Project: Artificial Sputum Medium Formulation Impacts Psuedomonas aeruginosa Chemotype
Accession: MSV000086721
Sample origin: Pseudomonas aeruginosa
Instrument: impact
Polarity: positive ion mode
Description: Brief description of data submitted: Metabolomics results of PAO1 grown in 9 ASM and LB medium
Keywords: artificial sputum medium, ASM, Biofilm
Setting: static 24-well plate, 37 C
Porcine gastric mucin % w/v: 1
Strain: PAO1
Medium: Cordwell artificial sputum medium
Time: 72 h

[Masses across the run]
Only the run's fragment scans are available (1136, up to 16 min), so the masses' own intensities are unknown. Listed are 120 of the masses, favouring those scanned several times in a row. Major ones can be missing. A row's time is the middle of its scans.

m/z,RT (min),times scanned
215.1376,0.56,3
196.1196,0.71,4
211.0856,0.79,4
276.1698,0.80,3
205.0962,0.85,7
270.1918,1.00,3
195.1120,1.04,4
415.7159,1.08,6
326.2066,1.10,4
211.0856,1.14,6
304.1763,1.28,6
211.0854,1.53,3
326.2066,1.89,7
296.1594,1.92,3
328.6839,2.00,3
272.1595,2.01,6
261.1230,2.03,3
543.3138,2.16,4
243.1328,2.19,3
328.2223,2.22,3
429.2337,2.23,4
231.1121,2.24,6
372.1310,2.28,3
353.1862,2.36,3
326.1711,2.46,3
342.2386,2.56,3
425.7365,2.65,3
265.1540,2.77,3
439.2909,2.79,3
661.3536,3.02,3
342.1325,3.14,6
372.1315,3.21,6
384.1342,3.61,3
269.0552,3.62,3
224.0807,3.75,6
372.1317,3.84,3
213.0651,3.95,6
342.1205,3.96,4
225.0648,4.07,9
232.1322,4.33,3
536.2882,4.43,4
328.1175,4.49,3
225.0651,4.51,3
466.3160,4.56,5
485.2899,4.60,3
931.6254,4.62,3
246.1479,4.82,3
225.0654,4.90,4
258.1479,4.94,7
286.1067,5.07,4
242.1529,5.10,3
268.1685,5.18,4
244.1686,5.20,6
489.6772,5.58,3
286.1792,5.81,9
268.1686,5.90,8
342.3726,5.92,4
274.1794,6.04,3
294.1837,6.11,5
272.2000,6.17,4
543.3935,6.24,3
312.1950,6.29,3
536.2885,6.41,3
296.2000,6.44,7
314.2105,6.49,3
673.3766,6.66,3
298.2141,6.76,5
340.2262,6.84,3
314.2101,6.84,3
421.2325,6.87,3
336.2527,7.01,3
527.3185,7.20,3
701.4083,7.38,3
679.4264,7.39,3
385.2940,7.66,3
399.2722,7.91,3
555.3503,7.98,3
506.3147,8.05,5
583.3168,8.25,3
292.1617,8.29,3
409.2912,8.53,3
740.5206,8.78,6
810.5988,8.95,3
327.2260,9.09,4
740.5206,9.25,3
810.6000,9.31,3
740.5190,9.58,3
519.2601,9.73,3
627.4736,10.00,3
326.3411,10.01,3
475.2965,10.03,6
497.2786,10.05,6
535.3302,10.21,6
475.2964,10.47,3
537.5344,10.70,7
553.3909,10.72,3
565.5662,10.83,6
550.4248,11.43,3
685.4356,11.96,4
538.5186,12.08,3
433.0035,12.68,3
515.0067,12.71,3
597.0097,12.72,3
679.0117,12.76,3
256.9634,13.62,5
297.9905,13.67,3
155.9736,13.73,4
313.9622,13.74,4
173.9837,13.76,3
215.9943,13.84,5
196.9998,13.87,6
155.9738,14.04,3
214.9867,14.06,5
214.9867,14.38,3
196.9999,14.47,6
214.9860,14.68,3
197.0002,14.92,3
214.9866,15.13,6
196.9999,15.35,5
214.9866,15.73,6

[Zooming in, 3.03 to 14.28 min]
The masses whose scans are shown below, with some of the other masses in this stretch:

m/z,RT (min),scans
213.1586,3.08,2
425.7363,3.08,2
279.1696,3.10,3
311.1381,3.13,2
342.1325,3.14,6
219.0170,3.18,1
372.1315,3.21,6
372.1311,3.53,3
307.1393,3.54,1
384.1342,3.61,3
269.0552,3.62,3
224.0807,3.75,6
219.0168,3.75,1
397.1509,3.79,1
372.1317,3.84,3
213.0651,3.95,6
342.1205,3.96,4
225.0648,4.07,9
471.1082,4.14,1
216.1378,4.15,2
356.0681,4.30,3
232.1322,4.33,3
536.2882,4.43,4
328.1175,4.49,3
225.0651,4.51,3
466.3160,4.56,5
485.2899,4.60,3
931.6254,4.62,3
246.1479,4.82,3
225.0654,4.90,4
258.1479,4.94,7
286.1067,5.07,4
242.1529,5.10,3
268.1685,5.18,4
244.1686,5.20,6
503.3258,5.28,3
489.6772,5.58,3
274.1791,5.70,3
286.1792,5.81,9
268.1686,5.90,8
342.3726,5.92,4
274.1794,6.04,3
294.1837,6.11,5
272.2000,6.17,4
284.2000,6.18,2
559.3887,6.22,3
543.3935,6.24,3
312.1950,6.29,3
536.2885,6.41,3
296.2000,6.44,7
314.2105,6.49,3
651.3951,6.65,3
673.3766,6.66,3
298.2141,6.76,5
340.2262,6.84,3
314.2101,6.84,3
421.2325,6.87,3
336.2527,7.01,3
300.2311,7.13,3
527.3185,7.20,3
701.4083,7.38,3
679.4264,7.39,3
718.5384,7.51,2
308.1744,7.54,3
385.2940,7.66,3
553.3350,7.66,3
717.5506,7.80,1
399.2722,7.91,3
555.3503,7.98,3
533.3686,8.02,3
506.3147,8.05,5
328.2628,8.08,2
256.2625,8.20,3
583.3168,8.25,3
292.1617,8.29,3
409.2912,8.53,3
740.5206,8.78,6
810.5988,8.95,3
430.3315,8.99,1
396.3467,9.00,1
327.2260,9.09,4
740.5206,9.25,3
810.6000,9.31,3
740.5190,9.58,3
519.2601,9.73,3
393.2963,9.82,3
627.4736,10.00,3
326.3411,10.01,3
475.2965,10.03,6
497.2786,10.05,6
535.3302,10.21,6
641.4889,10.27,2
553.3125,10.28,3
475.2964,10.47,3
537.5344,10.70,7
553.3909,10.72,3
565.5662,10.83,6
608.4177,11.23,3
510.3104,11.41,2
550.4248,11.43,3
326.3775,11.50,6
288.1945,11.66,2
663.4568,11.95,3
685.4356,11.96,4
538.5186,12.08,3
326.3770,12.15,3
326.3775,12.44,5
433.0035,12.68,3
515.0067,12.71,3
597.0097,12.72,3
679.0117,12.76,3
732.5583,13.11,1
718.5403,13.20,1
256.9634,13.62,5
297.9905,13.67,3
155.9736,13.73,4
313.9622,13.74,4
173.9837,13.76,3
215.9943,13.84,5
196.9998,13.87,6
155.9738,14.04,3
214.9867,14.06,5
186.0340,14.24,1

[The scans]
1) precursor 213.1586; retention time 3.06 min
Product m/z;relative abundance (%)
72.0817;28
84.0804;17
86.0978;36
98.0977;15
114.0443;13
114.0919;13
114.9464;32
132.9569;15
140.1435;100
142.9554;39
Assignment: Composition C11H21N2O2+; not identified further.

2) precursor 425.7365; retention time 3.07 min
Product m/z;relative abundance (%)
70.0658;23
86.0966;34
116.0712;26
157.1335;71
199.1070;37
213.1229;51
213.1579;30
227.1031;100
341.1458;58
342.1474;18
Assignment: By mass alone: 116.0712 C5H10NO2+, 86.0966 C5H12N+, 70.0658 C4H8N+. Commonly read as 86.0966 (leucine or isoleucine immonium), 70.0658 (proline immonium), though other structures fit. No formula scored well. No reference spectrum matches.

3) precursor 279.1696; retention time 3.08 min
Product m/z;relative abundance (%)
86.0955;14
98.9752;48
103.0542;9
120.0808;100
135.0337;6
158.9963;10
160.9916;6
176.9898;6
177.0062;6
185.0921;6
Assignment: Ion C15H23N2O3+, likely [M+H]+ of C15H22N2O3; structure open. Class: Carboxylic acids and derivatives.
Peaks: 86.0955 C5H12N+ (loss of C10H11NO3) | 103.0542 C8H7+ (loss of C7H16N2O3) | 120.0808 C8H10N+ (loss of C7H13NO3) | 185.0921 C8H13N2O3+ (loss of C7H10)

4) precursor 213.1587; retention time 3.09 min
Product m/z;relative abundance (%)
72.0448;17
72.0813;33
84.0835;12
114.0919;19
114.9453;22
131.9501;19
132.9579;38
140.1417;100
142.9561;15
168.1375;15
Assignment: Composition C11H21N2O2+; not identified further. Class: Carboxylic acids and derivatives.
Peaks: 72.0448 C3H6NO+ (loss of C8H15NO) | 72.0813 C4H10N+ (loss of C7H11NO2) | 114.0919 C6H12NO+ (loss of C5H9NO) | 140.1417 C9H18N+ (loss of C2H3NO2) | 168.1375 C10H18NO+ (loss of CH3NO)

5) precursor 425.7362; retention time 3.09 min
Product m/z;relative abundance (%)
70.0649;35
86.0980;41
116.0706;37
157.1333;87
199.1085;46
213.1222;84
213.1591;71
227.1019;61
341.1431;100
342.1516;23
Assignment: By mass alone: 116.0706 C5H10NO2+, 70.0649 C4H8N+. Commonly read as 70.0649 (proline immonium), though other structures fit. No formula scored well. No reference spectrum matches.

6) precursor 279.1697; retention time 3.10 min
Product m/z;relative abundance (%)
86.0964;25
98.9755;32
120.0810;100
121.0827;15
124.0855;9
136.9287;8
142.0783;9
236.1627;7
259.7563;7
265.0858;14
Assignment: [M+H]+ of C15H22N2O3; a weak lead is H-Phe-Leu-OH, CC(C)CC(NC(=O)C(N)Cc1ccccc1)C(=O)O or something close to it. Class: Carboxylic acids and derivatives.
Peaks: 86.0964 C5H12N+ (loss of C10H11NO3) | 120.0810 C8H10N+ (loss of C7H13NO3) | 236.1627 C14H22NO2+ (loss of HNCO)

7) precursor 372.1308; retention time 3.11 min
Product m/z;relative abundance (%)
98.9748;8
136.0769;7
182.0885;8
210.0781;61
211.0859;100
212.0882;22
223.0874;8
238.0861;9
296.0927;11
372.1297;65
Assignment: Tentatively O=C(Nc1cccc(C(F)(F)F)c1)c1ccccc1NCc1ccncc1 (C20H16F3N3O, [M+H]+). A better scan would help confirm this.
Structure candidates for C20H16F3N3O [M+H]+, most likely first: O=C(Nc1cccc(C(F)(F)F)c1)c1ccccc1NCc1ccncc1: 0.62 | other: 0.38
Peaks: 211.0859 C13H11N2O+ (loss of C7H6F3N) | 223.0874 C14H11N2O+ (loss of C6H6F3N) | 372.1297 precursor

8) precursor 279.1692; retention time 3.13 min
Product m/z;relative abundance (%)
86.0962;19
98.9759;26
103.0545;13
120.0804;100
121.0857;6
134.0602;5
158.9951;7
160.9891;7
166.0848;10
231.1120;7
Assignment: Ion C15H23N2O3+, likely [M+H]+ of C15H22N2O3; structure open. Class: Carboxylic acids and derivatives.
Peaks: 86.0962 C5H12N+ (loss of C10H11NO3) | 103.0545 C8H7+ (loss of C7H16N2O3) | 120.0804 C8H10N+ (loss of C7H13NO3) | 134.0602 C8H8NO+ (loss of C7H15NO2) | 166.0848 C9H12NO2+ (loss of C6H11NO) | 231.1120 C13H15N2O2+

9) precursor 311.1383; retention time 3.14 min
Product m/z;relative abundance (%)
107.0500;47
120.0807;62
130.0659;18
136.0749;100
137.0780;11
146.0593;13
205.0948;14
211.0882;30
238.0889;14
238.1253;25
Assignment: Ion C18H19N2O3+, likely [M+H]+ of C18H18N2O3; structure open.
Structure candidates for C18H18N2O3 [M+H]+, most likely first: cyclo(L-Tyr-Phe), O=C1NC(Cc2ccc(O)cc2)C(=O)NC1Cc1ccccc1: 0.22 | other: 0.78
Peaks: 107.0500 C7H7O+ | 120.0807 C8H10N+ (loss of C10H9NO3) | 130.0659 C9H8N+ (loss of C9H11NO3) | 136.0749 C8H10NO+ (loss of C10H9NO2) | 146.0593 C9H8NO+ (loss of C9H11NO2) | 205.0948 C11H13N2O2+ (loss of C7H6O)

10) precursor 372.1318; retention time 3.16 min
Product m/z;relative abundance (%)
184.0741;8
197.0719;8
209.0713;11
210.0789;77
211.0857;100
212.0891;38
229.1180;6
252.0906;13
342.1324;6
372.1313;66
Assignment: Tentatively O=C(Nc1cccc(C(F)(F)F)c1)c1ccccc1NCc1ccncc1 (C20H16F3N3O, [M+H]+). A better scan would help confirm this.
Structure candidates for C20H16F3N3O [M+H]+, most likely first: O=C(Nc1cccc(C(F)(F)F)c1)c1ccccc1NCc1ccncc1: 0.62 | other: 0.38
Peaks: 197.0719 C12H9N2O+ (loss of C8H8F3N) | 209.0713 C13H9N2O+ (loss of C7H8F3N) | 211.0857 C13H11N2O+ (loss of C7H6F3N) | 252.0906 C15H11FN3+ (loss of C5H6F2O) | 372.1313 precursor

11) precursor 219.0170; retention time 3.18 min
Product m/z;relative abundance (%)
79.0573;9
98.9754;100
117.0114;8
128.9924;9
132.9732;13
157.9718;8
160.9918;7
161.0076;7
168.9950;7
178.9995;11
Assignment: Likely inorganic or metal-containing ion. A better scan would help confirm this.

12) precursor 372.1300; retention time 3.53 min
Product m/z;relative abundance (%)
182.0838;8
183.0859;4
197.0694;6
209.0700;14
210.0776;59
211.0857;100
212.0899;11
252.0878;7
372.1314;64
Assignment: Tentatively O=C(Nc1cccc(C(F)(F)F)c1)c1ccccc1NCc1ccncc1 (C20H16F3N3O, [M+H]+). A better scan would help confirm this.
Structure candidates for C20H16F3N3O [M+H]+, most likely first: O=C(Nc1cccc(C(F)(F)F)c1)c1ccccc1NCc1ccncc1: 0.61 | other: 0.39
Peaks: 197.0694 C12H9N2O+ (loss of C8H8F3N) | 209.0700 C13H9N2O+ (loss of C7H8F3N) | 211.0857 C13H11N2O+ (loss of C7H6F3N) | 372.1314 precursor

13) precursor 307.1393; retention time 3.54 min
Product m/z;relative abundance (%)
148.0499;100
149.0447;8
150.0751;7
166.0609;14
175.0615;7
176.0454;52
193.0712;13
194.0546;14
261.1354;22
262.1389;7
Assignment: Ion formula probably C14H19N4O4+.
Peaks: 148.0499 C7H6N3O+ (loss of C7H13NO3) | 149.0447 C6H5N4O+ (loss of C8H14O3) | 150.0751 C5H12NO4+ (loss of C9H7N3) | 166.0609 C7H8N3O2+ (loss of C7H11NO2) | 175.0615 C8H7N4O+ (loss of C6H12O3) | 176.0454 C8H6N3O2+ (loss of C6H13NO2) | 193.0712 C8H9N4O2+ (loss of C6H10O2) | 194.0546 C8H8N3O3+ (loss of C6H11NO) | 261.1354 C13H17N4O2+ (loss of CH2O2)

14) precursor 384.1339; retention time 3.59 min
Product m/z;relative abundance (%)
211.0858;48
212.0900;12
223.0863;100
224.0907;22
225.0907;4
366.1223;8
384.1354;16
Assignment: Ion C23H18N3O3+, likely [M+H]+ of C23H17N3O3; structure open. A better scan would help confirm this.
Peaks: 211.0858 C13H11N2O+ (loss of C10H7NO2) | 223.0863 C14H11N2O+ (loss of C9H7NO2) | 366.1223 C23H16N3O2+ (loss of H2O) | 384.1354 precursor

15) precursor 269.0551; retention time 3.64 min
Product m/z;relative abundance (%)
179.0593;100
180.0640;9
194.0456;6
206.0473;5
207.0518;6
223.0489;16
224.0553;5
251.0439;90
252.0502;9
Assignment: Likely Phenazine-1,6-dicarboxylic acid, O=C(O)c1cccc2nc3c(C(=O)O)cccc3nc12 (C14H8N2O4, [M+H]+). Class: Diazanaphthalenes.
Structure candidates for C14H8N2O4 [M+H]+, most likely first: Phenazine-1,6-dicarboxylic acid, O=C(O)c1cccc2nc3c(C(=O)O)cccc3nc12: 0.79 | other: 0.21
Peaks: 179.0593 C12H7N2+ (loss of C2H2O4) | 223.0489 C13H7N2O2+ (loss of CH2O2)

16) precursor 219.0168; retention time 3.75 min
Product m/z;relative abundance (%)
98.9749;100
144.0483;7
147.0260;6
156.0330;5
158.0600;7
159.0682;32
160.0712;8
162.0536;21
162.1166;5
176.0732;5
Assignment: Likely inorganic or metal-containing ion. A better scan would help confirm this.

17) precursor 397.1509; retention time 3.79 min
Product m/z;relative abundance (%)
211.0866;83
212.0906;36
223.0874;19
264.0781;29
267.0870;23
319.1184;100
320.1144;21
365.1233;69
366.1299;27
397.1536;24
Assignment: Neutral losses: CH4O to 365.1233. No formula scored well. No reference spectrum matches.

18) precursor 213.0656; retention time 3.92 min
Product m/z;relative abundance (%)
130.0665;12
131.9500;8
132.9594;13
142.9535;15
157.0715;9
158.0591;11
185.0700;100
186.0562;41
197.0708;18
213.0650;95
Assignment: Tentatively 2-Amino-3H-phenoxazin-3-one, Nc1cc2nc3ccccc3oc-2cc1=O (C12H8N2O2, [M+H]+). A better scan would help confirm this.
Structure candidates for C12H8N2O2 [M+H]+, most likely first: 2-Amino-3H-phenoxazin-3-one, Nc1cc2nc3ccccc3oc-2cc1=O: 0.60 | 6-aminophenoxazin-3-one, Nc1cccc2nc3ccc(=O)cc-3oc12: 0.07 | 1,10-Phenanthroline-4,7-diol, O=c1cc[nH]c2c1ccc1c(=O)cc[nH]c12: 0.04 | other: 0.29
Peaks: 158.0591 C10H8NO+ (loss of C2HNO) | 185.0700 C11H9N2O+ (loss of CO) | 213.0650 precursor

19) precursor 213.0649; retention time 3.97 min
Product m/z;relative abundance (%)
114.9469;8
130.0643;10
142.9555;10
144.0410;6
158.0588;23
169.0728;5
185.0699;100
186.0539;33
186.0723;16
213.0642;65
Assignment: Tentatively 2-Amino-3H-phenoxazin-3-one, Nc1cc2nc3ccccc3oc-2cc1=O (C12H8N2O2, [M+H]+). A better scan would help confirm this.
Structure candidates for C12H8N2O2 [M+H]+, most likely first: 2-Amino-3H-phenoxazin-3-one, Nc1cc2nc3ccccc3oc-2cc1=O: 0.60 | 6-aminophenoxazin-3-one, Nc1cccc2nc3ccc(=O)cc-3oc12: 0.07 | 1,10-Phenanthroline-4,7-diol, O=c1cc[nH]c2c1ccc1c(=O)cc[nH]c12: 0.04 | other: 0.29
Peaks: 130.0643 C9H8N+ (loss of C3HNO2) | 158.0588 C10H8NO+ (loss of C2HNO) | 185.0699 C11H9N2O+ (loss of CO) | 186.0539 C11H8NO2+ (loss of HCN) | 213.0642 precursor

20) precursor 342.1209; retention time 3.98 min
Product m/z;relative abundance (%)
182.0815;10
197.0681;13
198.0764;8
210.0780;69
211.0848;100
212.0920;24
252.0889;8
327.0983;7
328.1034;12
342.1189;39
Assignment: Neutral losses: C5H8O4 to 210.0780. Formula candidates: C12H24NO8S+ 0.16. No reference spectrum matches.

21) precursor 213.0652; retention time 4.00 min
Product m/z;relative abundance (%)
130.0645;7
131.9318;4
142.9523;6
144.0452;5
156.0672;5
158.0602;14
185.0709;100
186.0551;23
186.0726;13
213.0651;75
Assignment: Likely 2-Amino-3H-phenoxazin-3-one, Nc1cc2nc3ccccc3oc-2cc1=O (C12H8N2O2, [M+H]+). Class: Benzoxazines.
Structure candidates for C12H8N2O2 [M+H]+, most likely first: 2-Amino-3H-phenoxazin-3-one, Nc1cc2nc3ccccc3oc-2cc1=O: 0.87 | other: 0.13
Peaks: 130.0645 C9H8N+ (loss of C3HNO2) | 144.0452 C9H6NO+ (loss of C3H3NO) | 158.0602 C10H8NO+ (loss of C2HNO) | 185.0709 C11H9N2O+ (loss of CO) | 186.0551 C11H8NO2+ (loss of HCN) | 213.0651 precursor

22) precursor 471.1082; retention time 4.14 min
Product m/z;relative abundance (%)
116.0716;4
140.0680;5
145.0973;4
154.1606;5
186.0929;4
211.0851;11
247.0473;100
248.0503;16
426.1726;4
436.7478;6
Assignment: Ion formula probably C26H16N4NaO4+. A better scan would help confirm this.

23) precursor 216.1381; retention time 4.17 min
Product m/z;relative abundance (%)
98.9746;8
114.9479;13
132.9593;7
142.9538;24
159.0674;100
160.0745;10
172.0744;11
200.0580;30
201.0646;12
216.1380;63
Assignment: Tentatively Pseudane V, CCCCCc1cc(=O)c2ccccc2[nH]1 (C14H17NO, [M+H]+). Class: Quinolines and derivatives.
Structure candidates for C14H17NO [M+H]+, most likely first: Pseudane V, CCCCCc1cc(=O)c2ccccc2[nH]1: 0.57 | 2-isopentylquinoline-4-one, CC(C)CCc1cc(=O)c2ccccc2[nH]1: 0.08 | other: 0.35
Peaks: 160.0745 C10H10NO+ (loss of C4H8) | 172.0744 C11H10NO+ (loss of C3H8) | 216.1380 precursor

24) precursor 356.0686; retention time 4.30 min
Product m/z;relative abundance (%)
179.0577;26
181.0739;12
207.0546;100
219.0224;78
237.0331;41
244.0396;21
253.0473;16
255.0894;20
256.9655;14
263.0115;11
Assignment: Formula candidates: C17H14N3O4S+ 0.67. Top candidate: [M+H]+ of C17H13N3O4S. Assuming C17H14N3O4S+: assigned product ions: 263.0115 C11H7N2O4S+, 237.0331 C10H9N2O3S+, 219.0224 C10H7N2O2S+, 207.0546 C13H7N2O+, 181.0739 C12H9N2+. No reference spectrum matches.

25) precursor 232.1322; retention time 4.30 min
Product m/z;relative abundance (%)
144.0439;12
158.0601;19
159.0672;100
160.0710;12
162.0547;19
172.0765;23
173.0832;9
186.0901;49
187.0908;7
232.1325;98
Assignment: Tentatively 1-hydroxy-2-pentylquinolin-4-one, CCCCCc1cc(=O)c2ccccc2n1O (C14H17NO2, [M+H]+). Class: Quinolines and derivatives.
Structure candidates for C14H17NO2 [M+H]+, most likely first: 1-hydroxy-2-pentylquinolin-4-one, CCCCCc1cc(=O)c2ccccc2n1O: 0.58 | other: 0.42
Peaks: 144.0439 C9H6NO+ (loss of C5H12O) | 158.0601 C10H8NO+ (loss of C4H10O) | 162.0547 C9H8NO2+ (loss of C5H10) | 172.0765 C11H10NO+ (loss of C3H8O) | 186.0901 C12H12NO+ (loss of C2H6O) | 232.1325 precursor

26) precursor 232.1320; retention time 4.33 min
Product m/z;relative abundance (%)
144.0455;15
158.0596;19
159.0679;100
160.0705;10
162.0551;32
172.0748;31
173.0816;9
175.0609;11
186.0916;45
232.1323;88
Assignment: Tentatively 1-hydroxy-2-pentylquinolin-4-one, CCCCCc1cc(=O)c2ccccc2n1O (C14H17NO2, [M+H]+). Class: Quinolines and derivatives.
Structure candidates for C14H17NO2 [M+H]+, most likely first: 1-hydroxy-2-pentylquinolin-4-one, CCCCCc1cc(=O)c2ccccc2n1O: 0.58 | other: 0.42
Peaks: 158.0596 C10H8NO+ (loss of C4H10O) | 162.0551 C9H8NO2+ (loss of C5H10) | 172.0748 C11H10NO+ (loss of C3H8O) | 186.0916 C12H12NO+ (loss of C2H6O) | 232.1323 precursor

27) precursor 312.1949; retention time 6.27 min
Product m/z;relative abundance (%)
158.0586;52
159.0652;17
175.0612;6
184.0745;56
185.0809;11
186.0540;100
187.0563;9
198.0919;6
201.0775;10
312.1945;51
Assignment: Level 4: C20H25NO2 | [M+H]+.
Peaks: 158.0586 C10H8NO+ (loss of C10H18O) | 186.0540 C11H8NO2+ (loss of C9H18) | 198.0919 C13H12NO+ (loss of C7H14O) | 312.1945 precursor

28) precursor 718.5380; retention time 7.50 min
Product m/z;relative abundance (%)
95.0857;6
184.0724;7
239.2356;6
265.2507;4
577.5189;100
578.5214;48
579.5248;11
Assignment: Ion formula probably C39H77NO8P+. Class: Glycerophospholipids. A better scan would help confirm this.
Peaks: 95.0857 C7H11+ | 184.0724 C5H15NO4P+ | 239.2356 C16H31O+ | 265.2507 C18H33O+ | 577.5189 C37H69O4+ (loss of C2H8NO4P)

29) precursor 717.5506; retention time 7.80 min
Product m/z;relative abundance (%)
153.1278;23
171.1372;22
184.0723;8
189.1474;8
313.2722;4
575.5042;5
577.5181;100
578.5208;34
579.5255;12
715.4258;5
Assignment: Formula candidates: C39H78N2O7P+ 0.15. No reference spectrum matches.

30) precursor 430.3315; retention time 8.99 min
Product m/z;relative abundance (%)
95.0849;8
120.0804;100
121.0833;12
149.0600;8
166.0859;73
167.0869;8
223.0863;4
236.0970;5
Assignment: Ion C27H44NO3+, likely [M+H]+ of C27H43NO3; structure open. Class: Carboxylic acids and derivatives.
Peaks: 95.0849 C7H11+ | 120.0804 C8H10N+ | 149.0600 C9H9O2+ | 166.0859 C9H12NO2+

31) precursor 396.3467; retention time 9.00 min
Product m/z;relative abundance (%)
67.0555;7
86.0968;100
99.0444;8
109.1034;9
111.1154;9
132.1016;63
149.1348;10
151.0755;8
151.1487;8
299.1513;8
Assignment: Tentatively the lipid FA 18:1 amide of leucine (C24H45NO3, [M+H]+).
Peaks: 86.0968 C5H12N+ | 99.0444 C5H7O2+ | 111.1154 C8H15+ | 132.1016 C6H14NO2+ | 151.0755 C9H11O2+ | 151.1487 C11H19+

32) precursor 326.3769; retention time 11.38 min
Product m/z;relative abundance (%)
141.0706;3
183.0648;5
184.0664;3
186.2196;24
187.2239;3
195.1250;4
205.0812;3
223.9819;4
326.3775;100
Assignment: [M]+ of C22H48N; a weak lead is Didecyl-dimethylammonium, CCCCCCCCCC[N+](C)(C)CCCCCCCCCC or something close to it.

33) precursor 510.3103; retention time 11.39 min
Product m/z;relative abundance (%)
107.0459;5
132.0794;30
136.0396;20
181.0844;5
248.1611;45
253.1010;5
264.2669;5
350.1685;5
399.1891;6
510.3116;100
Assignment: Ion C33H40N3O2+, likely [M+H]+ of C33H39N3O2; structure open.
Structure candidates for C33H39N3O2 [M+H]+, most likely first: Cyasorb, CCCCCCCCOc1ccc(-c2nc(-c3ccc(C)cc3C)nc(-c3ccc(C)cc3C)n2)c(O)c1: 0.44 | Cc1ccc(-c2nc(-c3ccc(C)cc3C)nc(-c3ccc(OCCCCCC(C)C)cc3O)n2)c(C)c1: 0.05 | CCCCCCCCOc1ccc(-c2nc(-c3ccc(C)c(C)c3)nc(-c3ccc(C)c(C)c3)n2)c(O)c1: 0.04 | CCCCCCCCOc1ccc(-c2nc(-c3cc(C)ccc3C)nc(-c3cc(C)ccc3C)n2)c(O)c1: 0.03 | other: 0.44
Peaks: 132.0794 C9H10N+ | 136.0396 C7H6NO2+ | 253.1010 C20H13+ | 510.3116 precursor

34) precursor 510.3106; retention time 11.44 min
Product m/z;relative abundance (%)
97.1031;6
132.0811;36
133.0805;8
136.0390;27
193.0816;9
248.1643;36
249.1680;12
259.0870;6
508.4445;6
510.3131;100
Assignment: Ion C33H40N3O2+, likely [M+H]+ of C33H39N3O2; structure open.
Structure candidates for C33H39N3O2 [M+H]+, most likely first: Cyasorb, CCCCCCCCOc1ccc(-c2nc(-c3ccc(C)cc3C)nc(-c3ccc(C)cc3C)n2)c(O)c1: 0.44 | Cc1ccc(-c2nc(-c3ccc(C)cc3C)nc(-c3ccc(OCCCCCC(C)C)cc3O)n2)c(C)c1: 0.06 | CCCCCCCCOc1ccc(-c2nc(-c3cc(C)cc(C)c3)nc(-c3cc(C)cc(C)c3)n2)c(O)c1: 0.06 | CCCCCCCCOc1ccc(-c2nc(-c3ccc(C)c(C)c3)nc(-c3ccc(C)c(C)c3)n2)c(O)c1: 0.05 | other: 0.39
Peaks: 132.0811 C9H10N+ | 136.0390 C7H6NO2+ | 248.1643 C15H22NO2+ | 259.0870 C17H11N2O+ | 510.3131 precursor

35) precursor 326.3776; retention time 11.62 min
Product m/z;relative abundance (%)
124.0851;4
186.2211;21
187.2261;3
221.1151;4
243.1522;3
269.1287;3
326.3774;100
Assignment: [M]+ of C22H48N; a weak lead is Didecyl-dimethylammonium, CCCCCCCCCC[N+](C)(C)CCCCCCCCCC or something close to it. Class: Organonitrogen compounds.
Peaks: 186.2211 C12H28N+ (loss of C10H20) | 326.3774 precursor

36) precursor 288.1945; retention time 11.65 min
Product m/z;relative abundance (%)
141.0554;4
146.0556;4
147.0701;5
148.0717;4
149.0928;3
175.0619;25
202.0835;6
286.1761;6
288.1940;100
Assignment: Ion formula probably C18H26NO2+.

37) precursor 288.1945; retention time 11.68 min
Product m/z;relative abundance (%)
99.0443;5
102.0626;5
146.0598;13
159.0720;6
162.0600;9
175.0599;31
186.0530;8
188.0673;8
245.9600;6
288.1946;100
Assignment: Composition C18H26NO2+; not identified further.

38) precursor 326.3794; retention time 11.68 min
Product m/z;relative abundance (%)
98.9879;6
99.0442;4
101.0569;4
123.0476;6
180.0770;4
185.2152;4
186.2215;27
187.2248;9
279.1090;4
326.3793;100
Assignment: Ion formula probably C22H48N+. A better scan would help confirm this.

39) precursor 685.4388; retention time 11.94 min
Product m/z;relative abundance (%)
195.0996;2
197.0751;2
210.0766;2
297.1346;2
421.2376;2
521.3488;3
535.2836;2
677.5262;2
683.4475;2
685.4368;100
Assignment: Ion formula probably C42H63NaO4P+. This ion alone may not settle the call.

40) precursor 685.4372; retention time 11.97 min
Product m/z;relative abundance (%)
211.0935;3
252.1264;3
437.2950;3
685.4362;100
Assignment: Ion formula probably C42H63NaO4P+. Class: Organic phosphoric acids and derivatives. This ion alone may not settle the call.

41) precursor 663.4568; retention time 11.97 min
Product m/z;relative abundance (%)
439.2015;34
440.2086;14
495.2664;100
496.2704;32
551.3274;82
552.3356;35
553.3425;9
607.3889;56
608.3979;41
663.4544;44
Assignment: [M+H]+ of Tris(2,4-di-tert-butylphenyl)phosphate (C42H63O4P); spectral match. CC(C)(C)c1ccc(OP(=O)(Oc2ccc(C(C)(C)C)cc2C(C)(C)C)Oc2ccc(C(C)(C)C)cc2C(C)(C)C)c(C(C)(C)C)c1. Belongs to Organic acids and derivatives > Organic phosphoric acids and derivatives.
Peaks: 439.2015 C26H32O4P+ | 495.2664 C30H40O4P+ (loss of C12H24) | 551.3274 C34H48O4P+ (loss of C8H16) | 607.3889 C38H56O4P+ (loss of C4H8) | 663.4544 precursor

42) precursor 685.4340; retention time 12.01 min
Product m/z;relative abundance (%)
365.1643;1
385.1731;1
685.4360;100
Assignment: Elutes with scan 41, and the two masses fit one molecule, C42H63O4P, as [M+H]+ there and [M+Na]+ here. That would make the ion C42H63NaO4P+.

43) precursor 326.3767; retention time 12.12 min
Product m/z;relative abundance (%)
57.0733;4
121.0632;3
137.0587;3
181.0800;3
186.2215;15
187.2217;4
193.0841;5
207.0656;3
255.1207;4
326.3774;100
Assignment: [M]+ of C22H48N; a weak lead is Didecyl-dimethylammonium, CCCCCCCCCC[N+](C)(C)CCCCCCCCCC or something close to it.

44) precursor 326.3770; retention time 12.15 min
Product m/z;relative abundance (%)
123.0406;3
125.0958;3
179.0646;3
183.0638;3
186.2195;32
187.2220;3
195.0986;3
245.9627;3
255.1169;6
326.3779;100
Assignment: Likely Didecyl-dimethylammonium, CCCCCCCCCC[N+](C)(C)CCCCCCCCCC or a close isomer (C22H48N, [M]+). Class: Organonitrogen compounds.
Peaks: 186.2195 C12H28N+ (loss of C10H20) | 326.3779 precursor

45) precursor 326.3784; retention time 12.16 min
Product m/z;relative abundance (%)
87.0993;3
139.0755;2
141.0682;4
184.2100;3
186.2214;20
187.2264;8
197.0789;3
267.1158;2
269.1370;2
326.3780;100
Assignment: Likely Didecyl-dimethylammonium, CCCCCCCCCC[N+](C)(C)CCCCCCCCCC or a close isomer (C22H48N, [M]+).

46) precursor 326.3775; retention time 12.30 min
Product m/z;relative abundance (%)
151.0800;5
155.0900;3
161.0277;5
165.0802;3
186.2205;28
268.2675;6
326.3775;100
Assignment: [M]+ of C22H48N; a weak lead is Didecyl-dimethylammonium, CCCCCCCCCC[N+](C)(C)CCCCCCCCCC or something close to it. Class: Organonitrogen compounds.
Peaks: 186.2205 C12H28N+ (loss of C10H20) | 326.3775 precursor

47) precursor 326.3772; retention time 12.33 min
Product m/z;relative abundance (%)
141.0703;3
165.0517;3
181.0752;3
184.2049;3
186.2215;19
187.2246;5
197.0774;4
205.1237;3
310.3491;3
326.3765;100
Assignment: Composition C22H48N+; not identified further. A better scan would help confirm this.

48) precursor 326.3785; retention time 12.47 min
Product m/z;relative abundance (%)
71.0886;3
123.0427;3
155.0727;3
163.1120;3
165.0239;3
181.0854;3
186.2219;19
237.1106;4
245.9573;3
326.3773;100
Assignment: [M]+ of C22H48N; a weak lead is Didecyl-dimethylammonium, CCCCCCCCCC[N+](C)(C)CCCCCCCCCC or something close to it.

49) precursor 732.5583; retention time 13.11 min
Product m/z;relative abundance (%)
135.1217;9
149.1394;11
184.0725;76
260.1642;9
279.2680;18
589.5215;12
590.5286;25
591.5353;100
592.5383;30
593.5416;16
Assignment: By mass alone: 149.1394 C5H17N4O+. No formula scored well. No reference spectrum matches.

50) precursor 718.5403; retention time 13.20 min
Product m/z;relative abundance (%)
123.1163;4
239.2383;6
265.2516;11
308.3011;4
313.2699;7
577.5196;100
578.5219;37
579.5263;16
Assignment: Ion C39H77NO8P+, likely [M+H]+ of C39H76NO8P; structure open. Class: Glycerophospholipids.
Peaks: 123.1163 C9H15+ | 239.2383 C16H31O+ | 265.2516 C18H33O+ | 577.5196 C37H69O4+ (loss of C2H8NO4P)

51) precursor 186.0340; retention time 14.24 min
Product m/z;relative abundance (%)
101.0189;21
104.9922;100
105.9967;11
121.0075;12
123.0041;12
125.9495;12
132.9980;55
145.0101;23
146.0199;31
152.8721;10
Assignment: No formula scored well. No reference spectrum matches.

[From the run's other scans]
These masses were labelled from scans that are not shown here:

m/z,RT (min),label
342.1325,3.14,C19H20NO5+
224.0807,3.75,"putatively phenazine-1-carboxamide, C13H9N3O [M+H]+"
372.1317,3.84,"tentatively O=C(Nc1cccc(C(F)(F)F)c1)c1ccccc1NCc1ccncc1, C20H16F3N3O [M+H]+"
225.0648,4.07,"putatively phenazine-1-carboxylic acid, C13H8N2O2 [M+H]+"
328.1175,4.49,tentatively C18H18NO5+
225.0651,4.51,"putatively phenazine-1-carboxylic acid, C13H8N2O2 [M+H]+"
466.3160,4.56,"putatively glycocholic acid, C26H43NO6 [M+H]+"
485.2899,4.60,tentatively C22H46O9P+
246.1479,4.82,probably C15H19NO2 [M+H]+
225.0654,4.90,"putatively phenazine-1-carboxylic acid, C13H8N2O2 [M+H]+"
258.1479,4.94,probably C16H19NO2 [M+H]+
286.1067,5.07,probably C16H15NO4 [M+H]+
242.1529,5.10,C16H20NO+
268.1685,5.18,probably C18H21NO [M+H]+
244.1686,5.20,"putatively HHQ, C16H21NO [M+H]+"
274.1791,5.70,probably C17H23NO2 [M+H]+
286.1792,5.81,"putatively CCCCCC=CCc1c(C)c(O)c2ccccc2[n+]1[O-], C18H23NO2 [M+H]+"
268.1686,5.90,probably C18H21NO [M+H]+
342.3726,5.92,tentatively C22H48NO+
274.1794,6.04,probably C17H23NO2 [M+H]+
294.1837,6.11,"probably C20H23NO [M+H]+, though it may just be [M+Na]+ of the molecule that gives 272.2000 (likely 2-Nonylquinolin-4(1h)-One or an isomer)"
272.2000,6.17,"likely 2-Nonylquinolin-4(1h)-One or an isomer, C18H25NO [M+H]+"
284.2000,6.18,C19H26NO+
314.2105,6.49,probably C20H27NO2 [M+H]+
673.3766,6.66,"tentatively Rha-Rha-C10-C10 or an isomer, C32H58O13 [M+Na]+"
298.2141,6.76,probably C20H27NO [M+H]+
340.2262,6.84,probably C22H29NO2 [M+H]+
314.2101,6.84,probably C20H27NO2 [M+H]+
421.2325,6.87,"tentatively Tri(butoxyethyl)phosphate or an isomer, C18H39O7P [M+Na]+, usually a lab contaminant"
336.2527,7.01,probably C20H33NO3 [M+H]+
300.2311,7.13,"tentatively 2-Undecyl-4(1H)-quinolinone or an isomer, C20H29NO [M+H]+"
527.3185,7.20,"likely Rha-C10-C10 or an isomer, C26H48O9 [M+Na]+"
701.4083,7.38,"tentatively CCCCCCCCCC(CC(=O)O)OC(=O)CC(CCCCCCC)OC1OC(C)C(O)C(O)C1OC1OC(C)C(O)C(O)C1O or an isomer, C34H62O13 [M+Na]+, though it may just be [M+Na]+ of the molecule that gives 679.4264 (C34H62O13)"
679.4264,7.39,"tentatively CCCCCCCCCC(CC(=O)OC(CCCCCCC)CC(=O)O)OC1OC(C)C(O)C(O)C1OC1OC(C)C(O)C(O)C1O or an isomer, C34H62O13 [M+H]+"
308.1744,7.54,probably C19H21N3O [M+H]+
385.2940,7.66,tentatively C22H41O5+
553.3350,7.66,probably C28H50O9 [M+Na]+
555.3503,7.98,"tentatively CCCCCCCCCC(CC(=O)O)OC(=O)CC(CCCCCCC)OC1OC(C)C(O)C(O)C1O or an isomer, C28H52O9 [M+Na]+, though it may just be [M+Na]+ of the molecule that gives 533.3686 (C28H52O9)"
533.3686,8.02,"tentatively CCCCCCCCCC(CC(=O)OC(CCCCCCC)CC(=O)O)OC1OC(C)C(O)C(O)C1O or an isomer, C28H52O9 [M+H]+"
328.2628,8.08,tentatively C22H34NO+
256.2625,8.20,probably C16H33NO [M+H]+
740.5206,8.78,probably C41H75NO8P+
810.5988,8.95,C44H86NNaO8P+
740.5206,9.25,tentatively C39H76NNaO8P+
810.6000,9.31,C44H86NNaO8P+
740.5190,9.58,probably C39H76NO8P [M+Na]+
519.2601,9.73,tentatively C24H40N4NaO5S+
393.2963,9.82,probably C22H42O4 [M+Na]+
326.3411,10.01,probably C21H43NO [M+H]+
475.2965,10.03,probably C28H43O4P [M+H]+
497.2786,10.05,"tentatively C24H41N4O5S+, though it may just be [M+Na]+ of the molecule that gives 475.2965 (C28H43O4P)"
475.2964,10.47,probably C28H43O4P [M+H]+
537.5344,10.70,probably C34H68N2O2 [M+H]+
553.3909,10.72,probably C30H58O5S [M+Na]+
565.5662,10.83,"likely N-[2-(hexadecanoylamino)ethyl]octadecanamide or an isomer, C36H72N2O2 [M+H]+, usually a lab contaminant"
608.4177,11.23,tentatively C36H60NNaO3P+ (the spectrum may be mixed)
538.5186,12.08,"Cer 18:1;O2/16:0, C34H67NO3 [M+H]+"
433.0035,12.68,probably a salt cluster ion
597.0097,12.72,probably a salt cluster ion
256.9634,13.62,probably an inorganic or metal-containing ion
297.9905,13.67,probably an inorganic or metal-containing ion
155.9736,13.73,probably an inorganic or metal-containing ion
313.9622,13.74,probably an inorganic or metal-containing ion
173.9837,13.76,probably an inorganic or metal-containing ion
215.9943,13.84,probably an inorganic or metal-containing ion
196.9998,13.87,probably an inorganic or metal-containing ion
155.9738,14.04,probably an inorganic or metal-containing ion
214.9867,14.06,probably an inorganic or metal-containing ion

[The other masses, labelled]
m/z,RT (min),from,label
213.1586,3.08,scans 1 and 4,probably C11H21N2O2+
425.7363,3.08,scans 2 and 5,unknown
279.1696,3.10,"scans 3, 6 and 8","tentatively H-Phe-Leu-OH or an isomer, C15H22N2O3 [M+H]+"
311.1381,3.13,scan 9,probably C18H18N2O3 [M+H]+
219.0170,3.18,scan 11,probably an inorganic or metal-containing ion
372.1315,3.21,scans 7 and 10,"tentatively O=C(Nc1cccc(C(F)(F)F)c1)c1ccccc1NCc1ccncc1, C20H16F3N3O [M+H]+"
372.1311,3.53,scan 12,"tentatively O=C(Nc1cccc(C(F)(F)F)c1)c1ccccc1NCc1ccncc1, C20H16F3N3O [M+H]+"
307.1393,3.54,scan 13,tentatively C14H19N4O4+
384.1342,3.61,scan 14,probably C23H17N3O3 [M+H]+
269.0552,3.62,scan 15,"likely Phenazine-1,6-dicarboxylic acid, C14H8N2O4 [M+H]+"
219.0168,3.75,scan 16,probably an inorganic or metal-containing ion
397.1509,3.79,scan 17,unknown
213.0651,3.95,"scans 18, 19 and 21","likely 2-Amino-3H-phenoxazin-3-one, C12H8N2O2 [M+H]+"
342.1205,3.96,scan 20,unknown
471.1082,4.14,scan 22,tentatively C26H16N4NaO4+
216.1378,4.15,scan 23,"tentatively Pseudane V, C14H17NO [M+H]+"
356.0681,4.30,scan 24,unknown
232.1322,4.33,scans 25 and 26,"tentatively 1-hydroxy-2-pentylquinolin-4-one, C14H17NO2 [M+H]+"
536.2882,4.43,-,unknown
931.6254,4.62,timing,probably [2M+H]+ of the molecule that gives 466.3160 (putatively glycocholic acid)
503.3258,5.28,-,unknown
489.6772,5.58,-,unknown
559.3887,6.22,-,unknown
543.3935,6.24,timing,probably [2M+H]+ of the molecule that gives 272.2000 (likely 2-Nonylquinolin-4(1h)-One or an isomer)
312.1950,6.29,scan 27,probably C20H25NO2 [M+H]+
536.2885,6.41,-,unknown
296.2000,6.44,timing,probably [M+H-H2O]+ of the molecule that gives 314.2105 (C20H27NO2)
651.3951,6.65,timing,probably [M+H]+ of the molecule that gives 673.3766 (tentatively Rha-Rha-C10-C10 or an isomer)
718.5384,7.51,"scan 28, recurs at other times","tentatively C39H77NO8P+ (perhaps background, or a peak's tail)"
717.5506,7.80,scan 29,unknown
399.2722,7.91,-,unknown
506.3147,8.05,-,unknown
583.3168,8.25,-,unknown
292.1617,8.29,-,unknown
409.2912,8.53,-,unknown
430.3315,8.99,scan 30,probably C27H43NO3 [M+H]+
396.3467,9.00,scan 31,"tentatively FA 18:1 amide of leucine, C24H45NO3 [M+H]+"
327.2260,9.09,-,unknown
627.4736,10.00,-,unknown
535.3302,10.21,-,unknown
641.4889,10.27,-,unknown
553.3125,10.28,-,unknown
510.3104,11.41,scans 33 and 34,probably C33H39N3O2 [M+H]+
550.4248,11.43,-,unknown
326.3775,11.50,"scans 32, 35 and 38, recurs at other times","tentatively Didecyl-dimethylammonium or an isomer, C22H48N [M]+, usually a lab contaminant (perhaps background, or a peak's tail)"
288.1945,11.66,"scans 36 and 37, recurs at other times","tentatively C18H26NO2+ (perhaps background, or a peak's tail)"
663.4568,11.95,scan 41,"putatively Tris(2,4-di-tert-butylphenyl)phosphate, C42H63O4P [M+H]+, usually a lab contaminant"
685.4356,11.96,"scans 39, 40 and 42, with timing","probably [M+Na]+ of the molecule that gives 663.4568 (putatively Tris(2,4-di-tert-butylphenyl)phosphate), usually a lab contaminant"
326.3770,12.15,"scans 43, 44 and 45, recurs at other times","likely Didecyl-dimethylammonium or an isomer, C22H48N [M]+, usually a lab contaminant (perhaps background, or a peak's tail)"
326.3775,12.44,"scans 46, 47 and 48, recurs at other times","tentatively Didecyl-dimethylammonium or an isomer, C22H48N [M]+, usually a lab contaminant (perhaps background, or a peak's tail)"
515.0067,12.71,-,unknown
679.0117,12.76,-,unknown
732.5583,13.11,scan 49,unknown
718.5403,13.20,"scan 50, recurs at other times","probably C39H76NO8P [M+H]+ (perhaps background, or a peak's tail)"
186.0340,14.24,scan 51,unknown

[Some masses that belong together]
- At 4.56 min, 2 masses probably come from one molecule, putatively glycocholic acid (C26H43NO6): 466.3160 [M+H]+ and 931.6254 [2M+H]+.
- At 6.17 min, 2 masses probably come from one molecule, likely 2-Nonylquinolin-4(1h)-One or an isomer (C18H25NO): 272.2000 [M+H]+ and 543.3935 [2M+H]+.
- At 6.49 min, 2 masses probably come from one molecule, C20H27NO2: 314.2105 [M+H]+ and 296.2000 [M+H-H2O]+.
- At 6.66 min, 2 masses probably come from one molecule, tentatively Rha-Rha-C10-C10 or an isomer (C32H58O13): 673.3766 [M+Na]+ and 651.3951 [M+H]+.
- At 11.95 min, 2 masses probably come from one molecule, putatively Tris(2,4-di-tert-butylphenyl)phosphate (C42H63O4P), usually a lab contaminant: 663.4568 [M+H]+ and 685.4356 [M+Na]+.